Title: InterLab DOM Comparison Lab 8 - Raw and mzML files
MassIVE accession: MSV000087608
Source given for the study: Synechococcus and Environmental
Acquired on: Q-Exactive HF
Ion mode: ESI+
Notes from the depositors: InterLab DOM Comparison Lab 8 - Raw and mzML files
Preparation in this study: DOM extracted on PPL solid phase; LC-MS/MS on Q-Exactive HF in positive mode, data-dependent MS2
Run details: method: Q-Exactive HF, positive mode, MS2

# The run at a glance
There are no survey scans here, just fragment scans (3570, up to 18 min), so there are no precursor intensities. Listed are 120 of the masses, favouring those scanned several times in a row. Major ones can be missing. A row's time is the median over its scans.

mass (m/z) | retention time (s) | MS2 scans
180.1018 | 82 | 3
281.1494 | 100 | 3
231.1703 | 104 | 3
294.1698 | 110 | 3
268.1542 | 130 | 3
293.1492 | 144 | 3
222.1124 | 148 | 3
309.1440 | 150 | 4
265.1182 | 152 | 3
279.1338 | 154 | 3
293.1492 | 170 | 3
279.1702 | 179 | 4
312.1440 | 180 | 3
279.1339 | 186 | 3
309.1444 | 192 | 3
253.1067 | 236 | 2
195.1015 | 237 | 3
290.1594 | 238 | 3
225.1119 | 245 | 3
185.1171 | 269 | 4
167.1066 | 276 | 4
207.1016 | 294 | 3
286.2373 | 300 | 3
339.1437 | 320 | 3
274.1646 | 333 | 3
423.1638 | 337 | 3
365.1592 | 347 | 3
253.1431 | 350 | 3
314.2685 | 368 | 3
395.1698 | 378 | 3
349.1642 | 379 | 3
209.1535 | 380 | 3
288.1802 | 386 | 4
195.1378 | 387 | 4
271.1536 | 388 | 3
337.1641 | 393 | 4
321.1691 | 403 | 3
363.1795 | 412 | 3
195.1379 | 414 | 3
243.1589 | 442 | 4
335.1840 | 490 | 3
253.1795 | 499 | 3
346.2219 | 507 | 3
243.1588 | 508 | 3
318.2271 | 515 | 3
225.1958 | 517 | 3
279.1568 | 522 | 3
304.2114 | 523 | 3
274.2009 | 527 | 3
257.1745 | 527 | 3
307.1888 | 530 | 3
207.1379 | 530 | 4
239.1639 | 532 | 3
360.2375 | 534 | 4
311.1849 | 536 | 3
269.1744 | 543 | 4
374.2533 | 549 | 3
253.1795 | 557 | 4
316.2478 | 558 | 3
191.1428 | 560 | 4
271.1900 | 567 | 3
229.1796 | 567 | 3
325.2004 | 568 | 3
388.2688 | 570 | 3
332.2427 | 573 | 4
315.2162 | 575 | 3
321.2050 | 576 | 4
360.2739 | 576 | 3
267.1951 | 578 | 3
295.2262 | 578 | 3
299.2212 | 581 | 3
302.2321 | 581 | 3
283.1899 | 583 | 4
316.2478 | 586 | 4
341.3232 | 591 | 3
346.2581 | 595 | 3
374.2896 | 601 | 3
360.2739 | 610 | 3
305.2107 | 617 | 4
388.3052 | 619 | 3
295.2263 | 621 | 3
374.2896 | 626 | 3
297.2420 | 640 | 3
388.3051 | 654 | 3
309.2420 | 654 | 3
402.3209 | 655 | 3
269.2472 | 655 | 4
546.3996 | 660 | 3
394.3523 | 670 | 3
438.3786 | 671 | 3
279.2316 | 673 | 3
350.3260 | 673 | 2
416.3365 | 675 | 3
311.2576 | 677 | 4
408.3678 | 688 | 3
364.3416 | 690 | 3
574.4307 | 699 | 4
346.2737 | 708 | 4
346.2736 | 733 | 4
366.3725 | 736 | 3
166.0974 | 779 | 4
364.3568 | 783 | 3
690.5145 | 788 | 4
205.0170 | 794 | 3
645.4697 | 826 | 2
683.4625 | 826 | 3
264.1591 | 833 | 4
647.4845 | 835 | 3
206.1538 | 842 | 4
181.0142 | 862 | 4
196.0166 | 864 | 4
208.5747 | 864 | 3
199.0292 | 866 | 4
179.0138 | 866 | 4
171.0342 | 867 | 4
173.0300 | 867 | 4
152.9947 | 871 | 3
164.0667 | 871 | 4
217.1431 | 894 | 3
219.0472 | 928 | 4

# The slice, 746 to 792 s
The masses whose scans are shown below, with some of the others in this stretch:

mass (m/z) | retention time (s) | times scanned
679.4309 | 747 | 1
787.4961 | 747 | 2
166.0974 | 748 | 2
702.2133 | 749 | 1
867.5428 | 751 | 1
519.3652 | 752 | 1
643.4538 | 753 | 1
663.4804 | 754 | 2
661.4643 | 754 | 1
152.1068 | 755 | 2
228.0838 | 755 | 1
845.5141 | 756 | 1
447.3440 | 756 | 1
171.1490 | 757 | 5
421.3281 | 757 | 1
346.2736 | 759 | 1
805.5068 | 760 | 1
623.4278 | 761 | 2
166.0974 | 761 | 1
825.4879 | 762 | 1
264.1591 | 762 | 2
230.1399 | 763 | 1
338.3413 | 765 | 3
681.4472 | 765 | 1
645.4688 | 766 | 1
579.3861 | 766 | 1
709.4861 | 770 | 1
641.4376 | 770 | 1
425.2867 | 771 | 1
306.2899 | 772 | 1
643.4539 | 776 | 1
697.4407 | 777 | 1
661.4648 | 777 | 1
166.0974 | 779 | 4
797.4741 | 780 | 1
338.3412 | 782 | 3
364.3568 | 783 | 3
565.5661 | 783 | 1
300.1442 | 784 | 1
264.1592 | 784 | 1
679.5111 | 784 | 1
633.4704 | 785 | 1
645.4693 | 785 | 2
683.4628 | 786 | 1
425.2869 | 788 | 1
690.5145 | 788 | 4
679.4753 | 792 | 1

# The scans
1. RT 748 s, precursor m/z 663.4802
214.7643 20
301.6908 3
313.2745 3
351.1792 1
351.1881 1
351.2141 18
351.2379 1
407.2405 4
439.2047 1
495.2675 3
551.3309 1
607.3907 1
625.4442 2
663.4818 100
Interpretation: Ion formula probably C37H68NaO8+.

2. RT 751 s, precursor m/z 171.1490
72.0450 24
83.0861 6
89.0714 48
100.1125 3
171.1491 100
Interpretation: Ion C9H19N2O+, likely [M+H]+ of C9H18N2O; structure open. Confidence 0.90.
Assigned peaks: 72.0450 = C3H6NO+ (loss of C6H13N); 83.0861 = C6H11+ (loss of C3H8N2O); 89.0714 = C3H9N2O+ (loss of C6H10); 100.1125 = C6H14N+ (loss of C3H5NO); 171.1491 = precursor
Ranked candidates for C9H18N2O [M+H]+: 0.28 3-Cyclohexyl-1,1-dimethylurea, CN(C)C(=O)NC1CCCCC1; 0.72 not listed

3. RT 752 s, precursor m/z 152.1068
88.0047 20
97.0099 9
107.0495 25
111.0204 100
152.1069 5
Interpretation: Ion formula probably C9H14NO+. Some main peaks are unassigned, so the spectrum may be mixed.

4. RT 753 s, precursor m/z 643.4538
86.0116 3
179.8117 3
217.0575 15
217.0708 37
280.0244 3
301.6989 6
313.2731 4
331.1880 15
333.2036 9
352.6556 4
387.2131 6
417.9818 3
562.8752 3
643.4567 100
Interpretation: Composition C37H64NaO7+; not identified further. Another ion of the same compound would help confirm this. Confidence 0.94.
Assigned peaks: 217.0708 = C9H13O6+; 331.1880 = C18H28NaO4+; 333.2036 = C18H30NaO4+; 643.4567 = precursor

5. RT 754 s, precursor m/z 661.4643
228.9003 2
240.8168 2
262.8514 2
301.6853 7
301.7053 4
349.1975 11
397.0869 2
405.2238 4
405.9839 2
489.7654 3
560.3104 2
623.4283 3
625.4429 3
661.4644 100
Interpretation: Ion C37H66NaO8+, likely [M+Na]+ of C37H66O8; structure open.

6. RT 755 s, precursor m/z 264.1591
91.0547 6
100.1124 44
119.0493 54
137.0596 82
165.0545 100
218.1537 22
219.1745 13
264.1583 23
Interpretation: Ion C15H22NO3+, likely [M+H]+ of C15H21NO3; structure open. Confidence 0.99. Likely class: Carboxylic acids and derivatives.
Assigned peaks: 91.0547 = C7H7+; 100.1124 = C6H14N+; 119.0493 = C8H7O+; 137.0596 = C8H9O2+; 165.0545 = C9H9O3+ (loss of C6H13N); 218.1537 = C14H20NO+ (loss of CH2O2); 264.1583 = precursor
Ranked candidates for C15H21NO3 [M+H]+: 0.21 2-(cyclohexylamino)-2-(4-hydroxyphenyl)propanoic acid, CC(NC1CCCCC1)(C(=O)O)c1ccc(O)cc1; 0.79 not listed

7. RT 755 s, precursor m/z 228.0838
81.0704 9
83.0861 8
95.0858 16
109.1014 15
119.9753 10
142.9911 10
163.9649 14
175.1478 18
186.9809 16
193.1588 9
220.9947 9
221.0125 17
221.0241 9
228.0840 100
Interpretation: Unknown.

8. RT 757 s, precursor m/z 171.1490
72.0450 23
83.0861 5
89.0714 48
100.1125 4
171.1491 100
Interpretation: Ion C9H19N2O+, likely [M+H]+ of C9H18N2O; structure open. Confidence 0.90.
Assigned peaks: 72.0450 = C3H6NO+ (loss of C6H13N); 83.0861 = C6H11+ (loss of C3H8N2O); 89.0714 = C3H9N2O+ (loss of C6H10); 100.1125 = C6H14N+ (loss of C3H5NO); 171.1491 = precursor
Ranked candidates for C9H18N2O [M+H]+: 0.28 3-Cyclohexyl-1,1-dimethylurea, CN(C)C(=O)NC1CCCCC1; 0.72 not listed

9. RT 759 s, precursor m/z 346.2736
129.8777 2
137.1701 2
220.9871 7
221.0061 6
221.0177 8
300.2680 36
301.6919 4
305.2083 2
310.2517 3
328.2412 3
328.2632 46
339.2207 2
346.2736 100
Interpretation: Precursor loses H2O to 328.2632, CH2O2 to 300.2680.

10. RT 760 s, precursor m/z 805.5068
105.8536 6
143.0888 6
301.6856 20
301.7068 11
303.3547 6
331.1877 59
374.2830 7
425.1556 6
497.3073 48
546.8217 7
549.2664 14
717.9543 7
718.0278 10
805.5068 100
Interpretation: Composition C43H74NaO12+; not identified further. This scan alone may not settle the call.

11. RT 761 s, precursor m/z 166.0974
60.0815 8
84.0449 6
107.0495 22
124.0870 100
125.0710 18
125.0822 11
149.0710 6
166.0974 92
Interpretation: Ion C8H12N3O+, likely [M+H]+ of C8H11N3O; structure open. Confidence 0.87.
Assigned peaks: 84.0449 = C4H6NO+ (loss of C4H6N2); 107.0495 = C7H7O+ (loss of CH5N3); 124.0870 = C6H10N3+ (loss of C2H2O); 125.0710 = C6H9N2O+ (loss of C2H3N); 149.0710 = C8H9N2O+ (loss of NH3); 166.0974 = precursor
Ranked candidates for C8H11N3O [M+H]+: 0.09 N-(2,5-dimethylpyrimidin-4-yl)acetamide, CC(=O)Nc1nc(C)ncc1C (in silico); 0.04 CC(=O)Nc1cnc(C)nc1C (in silico); 0.04 CC(=O)Nc1nc(C)cnc1C (in silico); 0.83 not listed

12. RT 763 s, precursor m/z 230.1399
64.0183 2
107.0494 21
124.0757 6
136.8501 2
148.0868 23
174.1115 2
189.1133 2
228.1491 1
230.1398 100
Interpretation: By mass alone: 148.0868 C8H10N3+, 124.0757 C7H10NO+.

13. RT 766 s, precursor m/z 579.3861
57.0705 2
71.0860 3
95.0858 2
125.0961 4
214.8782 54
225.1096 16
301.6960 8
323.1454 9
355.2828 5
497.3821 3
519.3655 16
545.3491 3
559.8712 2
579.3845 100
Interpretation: Ion formula probably C31H56NaO8+.

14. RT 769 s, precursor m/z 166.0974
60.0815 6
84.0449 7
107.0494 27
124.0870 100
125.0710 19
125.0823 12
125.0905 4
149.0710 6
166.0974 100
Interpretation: Ion C8H12N3O+, likely [M+H]+ of C8H11N3O; structure open. Confidence 0.87.
Assigned peaks: 84.0449 = C4H6NO+ (loss of C4H6N2); 107.0494 = C7H7O+ (loss of CH5N3); 124.0870 = C6H10N3+ (loss of C2H2O); 125.0710 = C6H9N2O+ (loss of C2H3N); 149.0710 = C8H9N2O+ (loss of NH3); 166.0974 = precursor
Ranked candidates for C8H11N3O [M+H]+: 0.09 N-(2,5-dimethylpyrimidin-4-yl)acetamide, CC(=O)Nc1nc(C)ncc1C (in silico); 0.04 CC(=O)Nc1cnc(C)nc1C (in silico); 0.04 CC(=O)Nc1nc(C)cnc1C (in silico); 0.83 not listed

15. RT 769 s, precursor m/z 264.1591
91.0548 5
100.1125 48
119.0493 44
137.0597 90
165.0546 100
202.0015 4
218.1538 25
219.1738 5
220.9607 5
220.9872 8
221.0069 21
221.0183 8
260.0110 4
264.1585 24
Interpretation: Ion C15H22NO3+, likely [M+H]+ of C15H21NO3; structure open. Confidence 0.97. Likely class: Carboxylic acids and derivatives.
Assigned peaks: 91.0548 = C7H7+; 100.1125 = C6H14N+; 119.0493 = C8H7O+; 137.0597 = C8H9O2+; 165.0546 = C9H9O3+ (loss of C6H13N); 218.1538 = C14H20NO+ (loss of CH2O2); 264.1585 = precursor
Ranked candidates for C15H21NO3 [M+H]+: 0.21 2-(cyclohexylamino)-2-(4-hydroxyphenyl)propanoic acid, CC(NC1CCCCC1)(C(=O)O)c1ccc(O)cc1; 0.79 not listed

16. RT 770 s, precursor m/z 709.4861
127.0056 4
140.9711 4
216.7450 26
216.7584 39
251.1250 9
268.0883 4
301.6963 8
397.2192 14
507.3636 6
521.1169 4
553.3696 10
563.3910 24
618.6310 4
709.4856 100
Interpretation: Ion formula probably C38H70NaO10+. Another ion of the same compound would help confirm this.

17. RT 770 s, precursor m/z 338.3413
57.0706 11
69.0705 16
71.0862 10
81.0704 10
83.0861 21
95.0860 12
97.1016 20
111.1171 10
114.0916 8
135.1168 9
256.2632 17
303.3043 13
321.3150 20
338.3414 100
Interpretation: Lipid FA 22:1 amide (C22H43NO, [M+H]+); chains and positions are not fixed. Confidence 0.94.
Assigned peaks: 57.0706 = C4H9+; 69.0705 = C5H9+; 71.0862 = C5H11+; 81.0704 = C6H9+; 83.0861 = C6H11+; 95.0860 = C7H11+; 97.1016 = C7H13+; 111.1171 = C8H15+; 114.0916 = C6H12NO+; 135.1168 = C10H15+; 256.2632 = C16H34NO+ (loss of C6H10); 303.3043 = C22H39+ (loss of H2O + NH3); 321.3150 = C22H41O+ (loss of NH3); 338.3414 = precursor

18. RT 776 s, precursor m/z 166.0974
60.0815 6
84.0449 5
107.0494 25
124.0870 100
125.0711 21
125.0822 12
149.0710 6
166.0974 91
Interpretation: Ion C8H12N3O+, likely [M+H]+ of C8H11N3O; structure open. Confidence 0.87.
Assigned peaks: 84.0449 = C4H6NO+ (loss of C4H6N2); 107.0494 = C7H7O+ (loss of CH5N3); 124.0870 = C6H10N3+ (loss of C2H2O); 125.0711 = C6H9N2O+ (loss of C2H3N); 149.0710 = C8H9N2O+ (loss of NH3); 166.0974 = precursor
Ranked candidates for C8H11N3O [M+H]+: 0.09 N-(2,5-dimethylpyrimidin-4-yl)acetamide, CC(=O)Nc1nc(C)ncc1C (in silico); 0.04 CC(=O)Nc1cnc(C)nc1C (in silico); 0.04 CC(=O)Nc1nc(C)cnc1C (in silico); 0.83 not listed

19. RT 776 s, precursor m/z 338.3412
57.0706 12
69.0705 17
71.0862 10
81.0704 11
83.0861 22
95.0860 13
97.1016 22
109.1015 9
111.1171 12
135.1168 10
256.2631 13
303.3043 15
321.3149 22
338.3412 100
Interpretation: Ion C22H44NO+, likely [M+H]+ of C22H43NO; structure open. Confidence 0.95.
Assigned peaks: 57.0706 = C4H9+; 69.0705 = C5H9+; 71.0862 = C5H11+; 81.0704 = C6H9+; 83.0861 = C6H11+; 95.0860 = C7H11+; 97.1016 = C7H13+; 109.1015 = C8H13+; 111.1171 = C8H15+; 135.1168 = C10H15+; 256.2631 = C16H34NO+ (loss of C6H10); 303.3043 = C22H39+ (loss of H2O + NH3); 321.3149 = C22H41O+ (loss of NH3); 338.3412 = precursor

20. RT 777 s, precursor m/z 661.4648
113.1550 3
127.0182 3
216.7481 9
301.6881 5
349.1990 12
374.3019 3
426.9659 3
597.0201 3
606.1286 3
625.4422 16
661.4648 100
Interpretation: Ion formula probably C37H66NaO8+.

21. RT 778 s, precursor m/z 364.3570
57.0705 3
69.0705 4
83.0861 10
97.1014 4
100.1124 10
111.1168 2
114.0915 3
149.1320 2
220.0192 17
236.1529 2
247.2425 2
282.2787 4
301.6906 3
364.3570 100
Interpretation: Ion formula probably C24H46NO+. Confidence 0.51.
Assigned peaks: 57.0705 = C4H9+; 69.0705 = C5H9+; 83.0861 = C6H11+; 97.1014 = C7H13+; 100.1124 = C6H14N+; 111.1168 = C8H15+; 114.0915 = C6H12NO+; 149.1320 = C11H17+; 247.2425 = C18H31+; 282.2787 = C18H36NO+ (loss of C6H10); 364.3570 = precursor

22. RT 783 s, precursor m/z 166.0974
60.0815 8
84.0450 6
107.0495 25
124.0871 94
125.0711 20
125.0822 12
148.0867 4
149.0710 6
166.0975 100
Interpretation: Ion C8H12N3O+, likely [M+H]+ of C8H11N3O; structure open. Confidence 0.87.
Assigned peaks: 84.0450 = C4H6NO+ (loss of C4H6N2); 107.0495 = C7H7O+ (loss of CH5N3); 124.0871 = C6H10N3+ (loss of C2H2O); 125.0711 = C6H9N2O+ (loss of C2H3N); 148.0867 = C8H10N3+ (loss of H2O); 149.0710 = C8H9N2O+ (loss of NH3); 166.0975 = precursor
Ranked candidates for C8H11N3O [M+H]+: 0.09 N-(2,5-dimethylpyrimidin-4-yl)acetamide, CC(=O)Nc1nc(C)ncc1C (in silico); 0.04 CC(=O)Nc1cnc(C)nc1C (in silico); 0.04 CC(=O)Nc1nc(C)cnc1C (in silico); 0.83 not listed

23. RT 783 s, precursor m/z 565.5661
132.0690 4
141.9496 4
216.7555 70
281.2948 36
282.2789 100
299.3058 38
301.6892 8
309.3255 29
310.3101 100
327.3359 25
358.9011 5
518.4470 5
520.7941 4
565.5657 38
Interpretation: Likely N-[2-(hexadecanoylamino)ethyl]octadecanamide, CCCCCCCCCCCCCCCCCC(=O)NCCNC(=O)CCCCCCCCCCCCCCC or a close isomer (C36H72N2O2, [M+H]+). Confidence 0.74.
Assigned peaks: 281.2948 = C18H37N2+; 282.2789 = C18H36NO+; 299.3058 = C18H39N2O+; 310.3101 = C20H40NO+; 565.5657 = precursor

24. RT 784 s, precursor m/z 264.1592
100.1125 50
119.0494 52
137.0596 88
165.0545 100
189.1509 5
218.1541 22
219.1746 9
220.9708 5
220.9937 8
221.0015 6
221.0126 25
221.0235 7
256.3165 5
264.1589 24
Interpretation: Ion C15H22NO3+, likely [M+H]+ of C15H21NO3; structure open. Confidence 0.97. Likely class: Carboxylic acids and derivatives.
Assigned peaks: 100.1125 = C6H14N+; 119.0494 = C8H7O+; 137.0596 = C8H9O2+; 165.0545 = C9H9O3+ (loss of C6H13N); 218.1541 = C14H20NO+ (loss of CH2O2); 264.1589 = precursor
Ranked candidates for C15H21NO3 [M+H]+: 0.21 2-(cyclohexylamino)-2-(4-hydroxyphenyl)propanoic acid, CC(NC1CCCCC1)(C(=O)O)c1ccc(O)cc1; 0.79 not listed

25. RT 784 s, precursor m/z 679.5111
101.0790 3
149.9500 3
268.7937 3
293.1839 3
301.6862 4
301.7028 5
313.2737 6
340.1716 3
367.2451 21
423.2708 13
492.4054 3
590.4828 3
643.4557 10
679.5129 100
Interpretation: Reads as inorganic or metal-containing ion. This scan alone may not settle the call. Confidence 0.73.

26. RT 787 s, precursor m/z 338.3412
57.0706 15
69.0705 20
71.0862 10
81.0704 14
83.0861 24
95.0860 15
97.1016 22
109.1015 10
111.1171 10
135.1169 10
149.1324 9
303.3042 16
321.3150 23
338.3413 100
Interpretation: [M+H]+ of FA 22:1 amide, C22H43NO; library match, given at the level the spectrum supports. Belongs to fatty acid amide.
Assigned peaks: 57.0706 = C4H9+; 69.0705 = C5H9+; 71.0862 = C5H11+; 81.0704 = C6H9+; 83.0861 = C6H11+; 95.0860 = C7H11+; 97.1016 = C7H13+; 109.1015 = C8H13+; 111.1171 = C8H15+; 135.1169 = C10H15+; 149.1324 = C11H17+; 303.3042 = C22H39+ (loss of H2O + NH3); 321.3150 = C22H41O+ (loss of NH3); 338.3413 = precursor

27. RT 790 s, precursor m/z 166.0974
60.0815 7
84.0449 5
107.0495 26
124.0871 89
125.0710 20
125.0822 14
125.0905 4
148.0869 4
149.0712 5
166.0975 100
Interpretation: Ion C8H12N3O+, likely [M+H]+ of C8H11N3O; structure open. Confidence 0.87.
Assigned peaks: 84.0449 = C4H6NO+ (loss of C4H6N2); 107.0495 = C7H7O+ (loss of CH5N3); 124.0871 = C6H10N3+ (loss of C2H2O); 125.0710 = C6H9N2O+ (loss of C2H3N); 148.0869 = C8H10N3+ (loss of H2O); 149.0712 = C8H9N2O+ (loss of NH3); 166.0975 = precursor
Ranked candidates for C8H11N3O [M+H]+: 0.09 N-(2,5-dimethylpyrimidin-4-yl)acetamide, CC(=O)Nc1nc(C)ncc1C (in silico); 0.04 CC(=O)Nc1cnc(C)nc1C (in silico); 0.04 CC(=O)Nc1nc(C)cnc1C (in silico); 0.83 not listed

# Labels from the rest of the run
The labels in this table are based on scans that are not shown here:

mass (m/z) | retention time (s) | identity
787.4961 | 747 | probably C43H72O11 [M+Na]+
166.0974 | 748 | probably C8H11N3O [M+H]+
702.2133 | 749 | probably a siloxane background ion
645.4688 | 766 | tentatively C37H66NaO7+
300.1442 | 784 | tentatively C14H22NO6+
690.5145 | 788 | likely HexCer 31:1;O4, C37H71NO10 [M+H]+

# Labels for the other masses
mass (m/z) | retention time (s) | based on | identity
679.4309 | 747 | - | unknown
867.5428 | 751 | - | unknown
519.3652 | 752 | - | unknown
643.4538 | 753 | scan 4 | probably C37H64NaO7+
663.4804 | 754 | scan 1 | tentatively C37H68NaO8+
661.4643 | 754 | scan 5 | probably C37H66O8 [M+Na]+
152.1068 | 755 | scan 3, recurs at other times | tentatively C9H14NO+ (the spectrum may be mixed) (perhaps background, or a peak's tail)
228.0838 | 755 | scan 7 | unknown
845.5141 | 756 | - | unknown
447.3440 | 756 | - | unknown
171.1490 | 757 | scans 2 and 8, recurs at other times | probably C9H18N2O [M+H]+ (perhaps background, or a peak's tail)
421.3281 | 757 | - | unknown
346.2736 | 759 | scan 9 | unknown
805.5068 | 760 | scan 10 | probably C43H74NaO12+
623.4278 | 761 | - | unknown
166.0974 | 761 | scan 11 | probably C8H11N3O [M+H]+
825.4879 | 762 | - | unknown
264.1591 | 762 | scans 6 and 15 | probably C15H21NO3 [M+H]+
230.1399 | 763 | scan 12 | unknown
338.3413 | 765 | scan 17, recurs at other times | FA 22:1 amide, C22H43NO [M+H]+, usually a lab contaminant (perhaps background, or a peak's tail)
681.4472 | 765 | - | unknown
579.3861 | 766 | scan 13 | tentatively C31H56NaO8+
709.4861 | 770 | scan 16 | tentatively C38H70NaO10+
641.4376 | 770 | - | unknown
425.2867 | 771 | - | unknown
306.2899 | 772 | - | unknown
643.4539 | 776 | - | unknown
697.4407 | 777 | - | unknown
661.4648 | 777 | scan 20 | tentatively C37H66NaO8+
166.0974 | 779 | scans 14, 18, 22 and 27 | probably C8H11N3O [M+H]+
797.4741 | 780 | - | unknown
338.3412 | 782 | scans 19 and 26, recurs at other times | putatively FA 22:1 amide, C22H43NO [M+H]+, usually a lab contaminant (perhaps background, or a peak's tail)
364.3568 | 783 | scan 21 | tentatively C24H46NO+
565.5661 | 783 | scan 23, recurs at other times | likely N-[2-(hexadecanoylamino)ethyl]octadecanamide or an isomer, C36H72N2O2 [M+H]+, usually a lab contaminant (perhaps background, or a peak's tail)
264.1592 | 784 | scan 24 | probably C15H21NO3 [M+H]+
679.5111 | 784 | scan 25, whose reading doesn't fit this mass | unknown
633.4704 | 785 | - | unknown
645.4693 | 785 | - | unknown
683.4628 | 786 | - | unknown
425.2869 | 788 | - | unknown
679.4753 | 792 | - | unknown